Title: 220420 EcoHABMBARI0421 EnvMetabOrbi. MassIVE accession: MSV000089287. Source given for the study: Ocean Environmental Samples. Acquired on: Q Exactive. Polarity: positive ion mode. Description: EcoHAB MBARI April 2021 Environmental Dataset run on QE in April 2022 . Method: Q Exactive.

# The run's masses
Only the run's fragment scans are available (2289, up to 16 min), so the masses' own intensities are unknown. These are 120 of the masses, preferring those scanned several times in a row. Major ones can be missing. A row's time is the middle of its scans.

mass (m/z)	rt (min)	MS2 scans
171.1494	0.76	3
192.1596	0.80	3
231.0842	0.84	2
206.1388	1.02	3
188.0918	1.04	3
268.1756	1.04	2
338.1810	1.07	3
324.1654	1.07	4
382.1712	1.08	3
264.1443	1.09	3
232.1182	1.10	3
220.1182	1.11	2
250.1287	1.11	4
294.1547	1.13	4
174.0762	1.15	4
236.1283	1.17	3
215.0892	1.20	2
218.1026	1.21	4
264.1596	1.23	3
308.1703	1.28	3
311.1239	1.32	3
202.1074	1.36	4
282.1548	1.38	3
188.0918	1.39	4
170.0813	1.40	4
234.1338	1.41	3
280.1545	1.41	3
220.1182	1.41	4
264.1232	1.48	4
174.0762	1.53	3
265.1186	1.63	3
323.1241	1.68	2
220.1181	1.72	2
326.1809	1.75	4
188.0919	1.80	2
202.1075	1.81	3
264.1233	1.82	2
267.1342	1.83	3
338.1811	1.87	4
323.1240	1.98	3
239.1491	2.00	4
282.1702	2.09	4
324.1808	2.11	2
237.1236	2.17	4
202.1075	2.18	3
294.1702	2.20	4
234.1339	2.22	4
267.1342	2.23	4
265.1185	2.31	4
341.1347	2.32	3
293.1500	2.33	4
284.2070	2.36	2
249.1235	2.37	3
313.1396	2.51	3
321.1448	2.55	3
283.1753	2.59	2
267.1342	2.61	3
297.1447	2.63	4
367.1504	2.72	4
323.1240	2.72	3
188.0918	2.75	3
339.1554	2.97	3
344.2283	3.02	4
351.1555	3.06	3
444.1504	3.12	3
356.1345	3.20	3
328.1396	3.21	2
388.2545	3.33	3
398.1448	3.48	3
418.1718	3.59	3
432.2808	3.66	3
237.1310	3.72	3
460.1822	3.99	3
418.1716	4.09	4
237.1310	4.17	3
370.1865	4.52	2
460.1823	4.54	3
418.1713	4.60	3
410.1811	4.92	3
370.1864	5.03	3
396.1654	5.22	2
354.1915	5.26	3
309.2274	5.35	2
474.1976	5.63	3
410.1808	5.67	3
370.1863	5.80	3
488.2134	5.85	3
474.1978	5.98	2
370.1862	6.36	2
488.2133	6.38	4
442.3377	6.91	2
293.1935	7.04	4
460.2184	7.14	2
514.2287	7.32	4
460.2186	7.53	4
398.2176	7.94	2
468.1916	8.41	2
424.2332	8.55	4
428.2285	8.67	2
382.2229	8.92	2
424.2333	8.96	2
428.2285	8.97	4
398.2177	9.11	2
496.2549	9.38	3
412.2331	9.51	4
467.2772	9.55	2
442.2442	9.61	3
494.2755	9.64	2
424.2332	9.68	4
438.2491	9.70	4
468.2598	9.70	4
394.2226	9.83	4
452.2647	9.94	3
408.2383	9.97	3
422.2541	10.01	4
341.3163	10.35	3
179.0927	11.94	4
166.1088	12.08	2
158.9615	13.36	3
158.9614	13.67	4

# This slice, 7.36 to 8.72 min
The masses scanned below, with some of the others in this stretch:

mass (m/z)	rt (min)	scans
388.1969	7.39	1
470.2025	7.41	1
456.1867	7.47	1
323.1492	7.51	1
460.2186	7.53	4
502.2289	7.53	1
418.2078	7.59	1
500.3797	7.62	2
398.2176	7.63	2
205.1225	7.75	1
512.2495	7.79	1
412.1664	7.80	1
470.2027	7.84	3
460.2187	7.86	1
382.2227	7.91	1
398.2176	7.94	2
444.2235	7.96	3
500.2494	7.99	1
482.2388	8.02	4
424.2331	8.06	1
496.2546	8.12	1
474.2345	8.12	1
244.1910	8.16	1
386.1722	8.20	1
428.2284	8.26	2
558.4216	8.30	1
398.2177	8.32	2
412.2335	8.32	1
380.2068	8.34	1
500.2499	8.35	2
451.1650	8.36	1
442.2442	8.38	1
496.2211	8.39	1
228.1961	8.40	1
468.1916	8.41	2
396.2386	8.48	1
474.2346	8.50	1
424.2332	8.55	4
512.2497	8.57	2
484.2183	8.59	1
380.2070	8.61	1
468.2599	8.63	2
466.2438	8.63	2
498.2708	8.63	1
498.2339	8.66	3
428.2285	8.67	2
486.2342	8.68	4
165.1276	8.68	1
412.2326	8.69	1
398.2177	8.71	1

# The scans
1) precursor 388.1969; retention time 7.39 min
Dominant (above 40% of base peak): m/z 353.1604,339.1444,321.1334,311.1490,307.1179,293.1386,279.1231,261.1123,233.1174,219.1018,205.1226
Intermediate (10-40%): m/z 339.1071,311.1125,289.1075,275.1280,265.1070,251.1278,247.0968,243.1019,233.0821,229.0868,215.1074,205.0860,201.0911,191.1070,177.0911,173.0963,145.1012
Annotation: Likely formula C18H26O8 ([M+NH4]+, ion C18H30NO8+).
Assigned peaks:
  145.1012 C11H13+
  173.0963 C12H13O+
  177.0911 C11H13O2+
  191.1070 C12H15O2+ loss of C6H15NO6
  201.0911 C13H13O2+
  205.0860 C12H13O3+
  205.1226 C13H17O2+ loss of C5H13NO6
  243.1019 C15H15O3+
  251.1278 C14H19O4+ loss of C4H11NO4
  261.1123 C15H17O4+
  275.1280 C16H19O4+
  279.1231 C15H19O5+
  289.1075 C16H17O5+
  293.1386 C16H21O5+
  307.1179 C16H19O6+
  311.1125 C15H19O7+
  311.1490 C16H23O6+ loss of C2H7NO2
  321.1334 C17H21O6+
  339.1444 C17H23O7+
  353.1604 C18H25O7+ loss of H2O + NH3

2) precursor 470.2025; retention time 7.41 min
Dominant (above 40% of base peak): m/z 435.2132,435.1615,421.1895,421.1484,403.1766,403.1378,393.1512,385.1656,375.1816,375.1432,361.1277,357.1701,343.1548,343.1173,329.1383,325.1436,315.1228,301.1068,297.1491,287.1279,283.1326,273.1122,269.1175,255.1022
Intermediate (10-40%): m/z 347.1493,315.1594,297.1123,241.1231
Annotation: Likely formula C22H28O10 ([M+NH4]+, ion C22H32NO10+).
Assigned peaks:
  241.1231 C16H17O2+
  255.1022 C16H15O3+
  273.1122 C16H17O4+ loss of C6H15NO6
  287.1279 C17H19O4+ loss of C5H13NO6
  297.1491 C19H21O3+
  315.1594 C19H23O4+ loss of C3H9NO6
  325.1436 C20H21O4+
  329.1383 C19H21O5+
  343.1173 C19H19O6+
  343.1548 C20H23O5+
  347.1493 C19H23O6+ loss of C3H9NO4
  357.1701 C21H25O5+
  361.1277 C19H21O7+
  375.1432 C20H23O7+
  375.1816 C21H27O6+ loss of CH5NO4

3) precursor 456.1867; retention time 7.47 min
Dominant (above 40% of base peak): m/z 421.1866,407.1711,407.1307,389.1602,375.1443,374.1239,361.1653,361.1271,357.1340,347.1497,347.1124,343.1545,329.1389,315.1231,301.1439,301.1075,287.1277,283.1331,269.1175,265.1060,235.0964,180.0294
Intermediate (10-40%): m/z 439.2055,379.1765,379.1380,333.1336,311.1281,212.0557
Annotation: Ion formula probably C21H30NO10+.
Assigned peaks:
  180.0294 C8H6NO4+
  212.0557 C9H10NO5+
  235.0964 C13H15O4+
  283.1331 C18H19O3+
  287.1277 C17H19O4+ loss of C4H11NO6
  301.1439 C18H21O4+ loss of C3H9NO6
  311.1281 C19H19O4+
  315.1231 C18H19O5+
  329.1389 C19H21O5+
  333.1336 C18H21O6+ loss of C3H9NO4
  343.1545 C20H23O5+
  347.1124 C18H19O7+
  347.1497 C19H23O6+ loss of C2H7NO4
  357.1340 C20H21O6+
  361.1653 C20H25O6+ loss of CH5NO4
  374.1239 C19H20NO7+
  375.1443 C20H23O7+
  379.1380 C19H23O8+ loss of C2H7NO2
  379.1765 C20H27O7+ loss of CH3NO3

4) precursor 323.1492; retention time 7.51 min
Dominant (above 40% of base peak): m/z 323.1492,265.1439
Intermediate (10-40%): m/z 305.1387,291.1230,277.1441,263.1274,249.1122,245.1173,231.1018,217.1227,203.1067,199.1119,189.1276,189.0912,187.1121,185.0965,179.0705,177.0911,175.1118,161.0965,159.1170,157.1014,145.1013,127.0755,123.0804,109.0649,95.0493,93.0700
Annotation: The ion is C17H23O6+.
Assigned peaks:
  93.0700 C7H9+
  95.0493 C6H7O+
  109.0649 C7H9O+
  123.0804 C8H11O+
  127.0755 C7H11O2+ loss of C10H12O4
  145.1013 C11H13+ loss of C6H10O6
  157.1014 C12H13+ loss of C5H10O6
  159.1170 C12H15+ loss of C5H8O6
  161.0965 C11H13O+ loss of C6H10O5
  175.1118 C12H15O+ loss of C5H8O5
  177.0911 C11H13O2+ loss of C6H10O4
  179.0705 C10H11O3+ loss of C7H12O3
  185.0965 C13H13O+ loss of C4H10O5
  187.1121 C13H15O+ loss of C4H8O5
  189.0912 C12H13O2+ loss of C5H10O4
  189.1276 C13H17O+ loss of C4H6O5
  199.1119 C14H15O+ loss of C3H8O5
  203.1067 C13H15O2+ loss of C4H8O4
  217.1227 C14H17O2+ loss of C3H6O4
  231.1018 C14H15O3+ loss of C3H8O3
  245.1173 C15H17O3+ loss of C2H6O3
  249.1122 C14H17O4+ loss of C3H6O2
  263.1274 C15H19O4+ loss of C2H4O2
  265.1439 C15H21O4+ loss of C2H2O2
  277.1441 C16H21O4+ loss of CH2O2
  291.1230 C16H19O5+ loss of CH4O
  305.1387 C17H21O5+ loss of H2O
  323.1492 precursor

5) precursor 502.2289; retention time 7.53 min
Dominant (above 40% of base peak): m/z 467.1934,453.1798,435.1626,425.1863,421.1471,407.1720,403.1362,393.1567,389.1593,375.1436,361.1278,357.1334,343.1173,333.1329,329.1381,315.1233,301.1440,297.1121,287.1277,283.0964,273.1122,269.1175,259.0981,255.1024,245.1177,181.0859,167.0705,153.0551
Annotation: Likely calcium adduct ion: CaC18H39N4O8Na+.

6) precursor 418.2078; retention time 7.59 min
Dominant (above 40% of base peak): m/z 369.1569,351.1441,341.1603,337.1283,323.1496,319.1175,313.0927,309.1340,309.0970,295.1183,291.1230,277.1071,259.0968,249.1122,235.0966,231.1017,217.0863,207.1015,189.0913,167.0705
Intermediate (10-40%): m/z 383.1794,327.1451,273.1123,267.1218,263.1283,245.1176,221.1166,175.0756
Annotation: Reads as metal adduct ion.

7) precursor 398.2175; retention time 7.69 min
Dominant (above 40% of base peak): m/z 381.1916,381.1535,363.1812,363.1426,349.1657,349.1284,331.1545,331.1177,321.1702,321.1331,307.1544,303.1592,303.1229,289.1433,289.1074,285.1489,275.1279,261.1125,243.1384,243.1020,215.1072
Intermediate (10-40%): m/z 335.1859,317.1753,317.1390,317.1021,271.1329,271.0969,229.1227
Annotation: Likely formula C20H28O7 ([M+NH4]+, ion C20H32NO7+).
Assigned peaks:
  215.1072 C14H15O2+
  271.1329 C17H19O3+
  285.1489 C18H21O3+
  289.1433 C17H21O4+
  303.1229 C17H19O5+
  303.1592 C18H23O4+
  307.1544 C17H23O5+ loss of C3H9NO2
  317.1390 C18H21O5+
  317.1753 C19H25O4+
  321.1331 C17H21O6+
  321.1702 C18H25O5+ loss of C2H7NO2
  331.1545 C19H23O5+
  335.1859 C19H27O5+ loss of CH5NO2
  349.1657 C19H25O6+
  363.1812 C20H27O6+ loss of H2O + NH3
  381.1916 C20H29O7+ loss of NH3

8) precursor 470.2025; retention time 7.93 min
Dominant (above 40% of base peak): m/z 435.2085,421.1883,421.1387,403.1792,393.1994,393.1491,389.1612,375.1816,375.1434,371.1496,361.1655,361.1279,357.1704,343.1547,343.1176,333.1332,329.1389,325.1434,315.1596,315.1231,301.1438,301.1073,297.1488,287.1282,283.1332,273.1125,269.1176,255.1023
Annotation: Likely formula C22H28O10 ([M+NH4]+, ion C22H32NO10+).
Assigned peaks:
  255.1023 C16H15O3+
  273.1125 C16H17O4+ loss of C6H15NO6
  287.1282 C17H19O4+ loss of C5H13NO6
  297.1488 C19H21O3+
  301.1438 C18H21O4+ loss of C4H11NO6
  315.1596 C19H23O4+ loss of C3H9NO6
  325.1434 C20H21O4+
  329.1389 C19H21O5+
  333.1332 C18H21O6+ loss of C4H11NO4
  343.1176 C19H19O6+
  343.1547 C20H23O5+
  357.1704 C21H25O5+
  361.1279 C19H21O7+
  361.1655 C20H25O6+ loss of C2H7NO4
  371.1496 C21H23O6+
  375.1434 C20H23O7+
  375.1816 C21H27O6+ loss of CH5NO4

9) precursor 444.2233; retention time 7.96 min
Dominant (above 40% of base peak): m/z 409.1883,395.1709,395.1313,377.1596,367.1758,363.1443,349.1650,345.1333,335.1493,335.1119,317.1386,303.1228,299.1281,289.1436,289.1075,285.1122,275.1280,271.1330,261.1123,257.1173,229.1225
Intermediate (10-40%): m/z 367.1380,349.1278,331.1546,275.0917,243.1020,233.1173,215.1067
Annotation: Likely formula C21H30O9 ([M+NH4]+, ion C21H34NO9+).
Assigned peaks:
  215.1067 C14H15O2+
  229.1225 C15H17O2+
  233.1173 C14H17O3+
  243.1020 C15H15O3+
  299.1281 C18H19O4+
  317.1386 C18H21O5+
  331.1546 C19H23O5+
  335.1493 C18H23O6+
  345.1333 C19H21O6+
  349.1278 C18H21O7+
  349.1650 C19H25O6+
  363.1443 C19H23O7+
  367.1380 C18H23O8+
  367.1758 C19H27O7+ loss of C2H7NO2
  377.1596 C20H25O7+
  395.1709 C20H27O8+

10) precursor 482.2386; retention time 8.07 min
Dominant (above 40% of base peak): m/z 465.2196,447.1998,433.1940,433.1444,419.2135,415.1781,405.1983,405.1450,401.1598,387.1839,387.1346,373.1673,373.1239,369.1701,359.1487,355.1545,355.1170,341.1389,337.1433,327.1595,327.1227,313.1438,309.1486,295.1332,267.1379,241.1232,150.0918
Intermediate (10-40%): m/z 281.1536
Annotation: The ion is C24H36NO9+. Some main peaks are unassigned, so the spectrum may be mixed.

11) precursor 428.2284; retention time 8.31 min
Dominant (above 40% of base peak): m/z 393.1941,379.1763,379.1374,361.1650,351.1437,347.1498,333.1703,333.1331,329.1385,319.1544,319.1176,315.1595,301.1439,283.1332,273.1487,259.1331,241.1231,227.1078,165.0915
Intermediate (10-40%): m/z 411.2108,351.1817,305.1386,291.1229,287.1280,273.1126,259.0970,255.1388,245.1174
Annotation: Likely formula C21H30O8 ([M+NH4]+, ion C21H34NO8+).
Assigned peaks:
  165.0915 C10H13O2+
  227.1078 C15H15O2+
  283.1332 C18H19O3+
  301.1439 C18H21O4+
  315.1595 C19H23O4+
  319.1544 C18H23O5+
  329.1385 C19H21O5+
  333.1331 C18H21O6+
  333.1703 C19H25O5+
  347.1498 C19H23O6+
  351.1437 C18H23O7+
  361.1650 C20H25O6+
  379.1763 C20H27O7+

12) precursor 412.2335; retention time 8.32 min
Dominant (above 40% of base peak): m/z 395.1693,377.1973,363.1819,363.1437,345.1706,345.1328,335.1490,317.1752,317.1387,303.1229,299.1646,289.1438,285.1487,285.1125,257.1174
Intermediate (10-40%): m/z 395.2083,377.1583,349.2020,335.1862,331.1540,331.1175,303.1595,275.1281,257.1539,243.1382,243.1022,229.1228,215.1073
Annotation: Likely formula C21H30O7 ([M+NH4]+, ion C21H34NO7+).
Assigned peaks:
  215.1073 C14H15O2+
  285.1487 C18H21O3+
  299.1646 C19H23O3+
  303.1595 C18H23O4+
  317.1387 C18H21O5+
  317.1752 C19H25O4+
  331.1540 C19H23O5+
  335.1490 C18H23O6+
  335.1862 C19H27O5+ loss of C2H7NO2
  345.1706 C20H25O5+
  349.2020 C20H29O5+ loss of CH5NO2
  377.1973 C21H29O6+ loss of H2O + NH3

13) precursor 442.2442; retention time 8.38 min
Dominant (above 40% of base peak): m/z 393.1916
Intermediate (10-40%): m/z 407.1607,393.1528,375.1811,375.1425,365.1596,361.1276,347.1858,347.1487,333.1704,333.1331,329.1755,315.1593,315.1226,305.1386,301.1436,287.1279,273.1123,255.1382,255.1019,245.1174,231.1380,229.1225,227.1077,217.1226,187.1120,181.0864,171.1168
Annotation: Likely formula C22H32O8 ([M+NH4]+, ion C22H36NO8+).
Assigned peaks:
  171.1168 C13H15+
  181.0864 C10H13O3+
  187.1120 C13H15O+
  217.1226 C14H17O2+
  227.1077 C15H15O2+
  229.1225 C15H17O2+
  231.1380 C15H19O2+
  315.1593 C19H23O4+
  329.1755 C20H25O4+
  333.1704 C19H25O5+
  347.1487 C19H23O6+
  347.1858 C20H27O5+
  365.1596 C19H25O7+
  375.1811 C21H27O6+
  393.1916 C21H29O7+

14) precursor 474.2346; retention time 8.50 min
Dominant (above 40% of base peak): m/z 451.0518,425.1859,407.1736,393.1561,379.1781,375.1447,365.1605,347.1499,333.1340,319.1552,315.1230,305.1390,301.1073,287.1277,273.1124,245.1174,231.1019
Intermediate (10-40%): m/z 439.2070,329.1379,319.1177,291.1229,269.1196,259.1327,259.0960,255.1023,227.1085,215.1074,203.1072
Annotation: Ion formula probably C22H36NO10+.

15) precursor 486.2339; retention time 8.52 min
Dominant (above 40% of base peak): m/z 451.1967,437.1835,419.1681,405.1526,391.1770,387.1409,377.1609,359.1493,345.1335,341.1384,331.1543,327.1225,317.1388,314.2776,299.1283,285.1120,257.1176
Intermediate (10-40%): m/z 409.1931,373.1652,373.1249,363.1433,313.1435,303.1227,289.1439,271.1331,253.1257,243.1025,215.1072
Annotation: The ion is C23H36NO10+. This scan alone may not settle the call.

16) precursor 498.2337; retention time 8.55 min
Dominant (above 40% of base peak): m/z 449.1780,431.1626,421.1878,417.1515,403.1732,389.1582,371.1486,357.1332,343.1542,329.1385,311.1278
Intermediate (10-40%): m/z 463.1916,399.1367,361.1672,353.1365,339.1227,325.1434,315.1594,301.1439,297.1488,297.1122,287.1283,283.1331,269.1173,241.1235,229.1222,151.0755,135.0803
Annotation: Ion formula probably C24H36NO10+.

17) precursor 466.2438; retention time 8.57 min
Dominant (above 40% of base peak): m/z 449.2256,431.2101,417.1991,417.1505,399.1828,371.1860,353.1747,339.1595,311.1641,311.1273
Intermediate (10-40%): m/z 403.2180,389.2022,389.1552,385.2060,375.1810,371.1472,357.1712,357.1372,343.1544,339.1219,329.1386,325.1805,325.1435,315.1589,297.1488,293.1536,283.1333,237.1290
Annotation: Ion formula probably C24H36NO8+. The call may need more than this one scan.

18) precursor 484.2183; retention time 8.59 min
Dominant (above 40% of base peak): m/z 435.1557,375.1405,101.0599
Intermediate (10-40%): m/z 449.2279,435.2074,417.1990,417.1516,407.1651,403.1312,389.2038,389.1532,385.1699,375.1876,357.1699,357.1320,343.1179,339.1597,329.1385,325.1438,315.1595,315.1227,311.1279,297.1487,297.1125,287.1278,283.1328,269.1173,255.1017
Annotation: Small ions: 101.0599 C5H9O2+.

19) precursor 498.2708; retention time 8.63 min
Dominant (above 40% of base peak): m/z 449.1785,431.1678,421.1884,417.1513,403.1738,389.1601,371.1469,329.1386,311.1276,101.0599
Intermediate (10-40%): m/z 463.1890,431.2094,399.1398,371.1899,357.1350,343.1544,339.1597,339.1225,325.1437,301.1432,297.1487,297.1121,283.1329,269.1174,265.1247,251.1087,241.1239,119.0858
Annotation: Small ions: 119.0858 C9H11+, 101.0599 C5H9O2+.

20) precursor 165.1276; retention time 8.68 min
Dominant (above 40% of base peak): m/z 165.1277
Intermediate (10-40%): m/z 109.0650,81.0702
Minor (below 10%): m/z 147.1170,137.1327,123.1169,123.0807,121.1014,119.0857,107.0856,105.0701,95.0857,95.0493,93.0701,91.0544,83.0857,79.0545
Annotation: The ion is C11H17O+.
Assigned peaks:
  79.0545 C6H7+ loss of C5H10O
  81.0702 C6H9+ loss of C5H8O
  83.0857 C6H11+ loss of C5H6O
  91.0544 C7H7+ loss of C4H10O
  93.0701 C7H9+ loss of C4H8O
  95.0857 C7H11+ loss of C4H6O
  105.0701 C8H9+ loss of C3H8O
  107.0856 C8H11+ loss of C3H6O
  109.0650 C7H9O+ loss of C4H8
  119.0857 C9H11+ loss of C2H6O
  121.1014 C9H13+ loss of C2H4O
  123.0807 C8H11O+ loss of C3H6
  123.1169 C9H15+ loss of C2H2O
  137.1327 C10H17+ loss of CO
  147.1170 C11H15+ loss of H2O
  165.1277 precursor

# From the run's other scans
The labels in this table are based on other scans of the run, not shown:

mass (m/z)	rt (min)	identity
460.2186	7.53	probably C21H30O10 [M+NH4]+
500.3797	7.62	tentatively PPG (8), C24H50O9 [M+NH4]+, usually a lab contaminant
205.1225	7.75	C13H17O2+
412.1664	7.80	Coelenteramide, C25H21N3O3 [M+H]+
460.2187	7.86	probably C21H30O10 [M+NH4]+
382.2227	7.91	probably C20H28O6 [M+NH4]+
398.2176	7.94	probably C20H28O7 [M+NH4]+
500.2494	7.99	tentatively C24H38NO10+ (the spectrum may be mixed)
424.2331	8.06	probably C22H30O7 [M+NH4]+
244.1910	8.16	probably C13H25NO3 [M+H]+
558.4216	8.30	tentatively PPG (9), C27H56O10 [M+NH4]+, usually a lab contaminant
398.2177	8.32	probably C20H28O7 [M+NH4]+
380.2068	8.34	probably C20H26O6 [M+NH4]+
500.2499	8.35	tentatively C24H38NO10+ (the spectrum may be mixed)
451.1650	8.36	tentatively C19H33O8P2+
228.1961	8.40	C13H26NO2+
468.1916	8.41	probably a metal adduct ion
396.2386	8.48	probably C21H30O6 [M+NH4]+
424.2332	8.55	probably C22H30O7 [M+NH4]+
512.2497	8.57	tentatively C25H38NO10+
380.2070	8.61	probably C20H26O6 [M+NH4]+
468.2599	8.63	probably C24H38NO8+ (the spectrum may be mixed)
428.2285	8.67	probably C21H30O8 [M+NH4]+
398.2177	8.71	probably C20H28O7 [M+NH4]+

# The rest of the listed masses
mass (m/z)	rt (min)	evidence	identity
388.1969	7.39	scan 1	probably C18H26O8 [M+NH4]+
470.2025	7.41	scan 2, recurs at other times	probably C22H28O10 [M+NH4]+ (perhaps background, or a peak's tail)
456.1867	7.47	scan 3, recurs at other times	tentatively C21H30NO10+ (perhaps background, or a peak's tail)
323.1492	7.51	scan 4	C17H23O6+
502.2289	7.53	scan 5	probably a calcium adduct ion
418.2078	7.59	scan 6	probably a metal adduct ion
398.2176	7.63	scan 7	probably C20H28O7 [M+NH4]+
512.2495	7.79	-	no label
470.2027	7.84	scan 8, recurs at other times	probably C22H28O10 [M+NH4]+ (perhaps background, or a peak's tail)
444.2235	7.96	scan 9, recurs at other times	probably C21H30O9 [M+NH4]+ (perhaps background, or a peak's tail)
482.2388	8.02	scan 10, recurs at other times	probably C24H36NO9+ (the spectrum may be mixed) (perhaps background, or a peak's tail)
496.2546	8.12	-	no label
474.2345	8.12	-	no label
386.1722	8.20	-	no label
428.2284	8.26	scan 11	probably C21H30O8 [M+NH4]+
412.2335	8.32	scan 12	probably C21H30O7 [M+NH4]+
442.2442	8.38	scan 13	probably C22H32O8 [M+NH4]+
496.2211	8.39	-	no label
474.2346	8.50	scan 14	tentatively C22H36NO10+
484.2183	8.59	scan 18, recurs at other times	no label (perhaps background, or a peak's tail)
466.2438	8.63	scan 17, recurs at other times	tentatively C24H36NO8+ (perhaps background, or a peak's tail)
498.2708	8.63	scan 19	no label
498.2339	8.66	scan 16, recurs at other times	tentatively C24H36NO10+ (perhaps background, or a peak's tail)
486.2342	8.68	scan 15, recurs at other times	probably C23H36NO10+ (perhaps background, or a peak's tail)
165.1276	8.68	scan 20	C11H17O+
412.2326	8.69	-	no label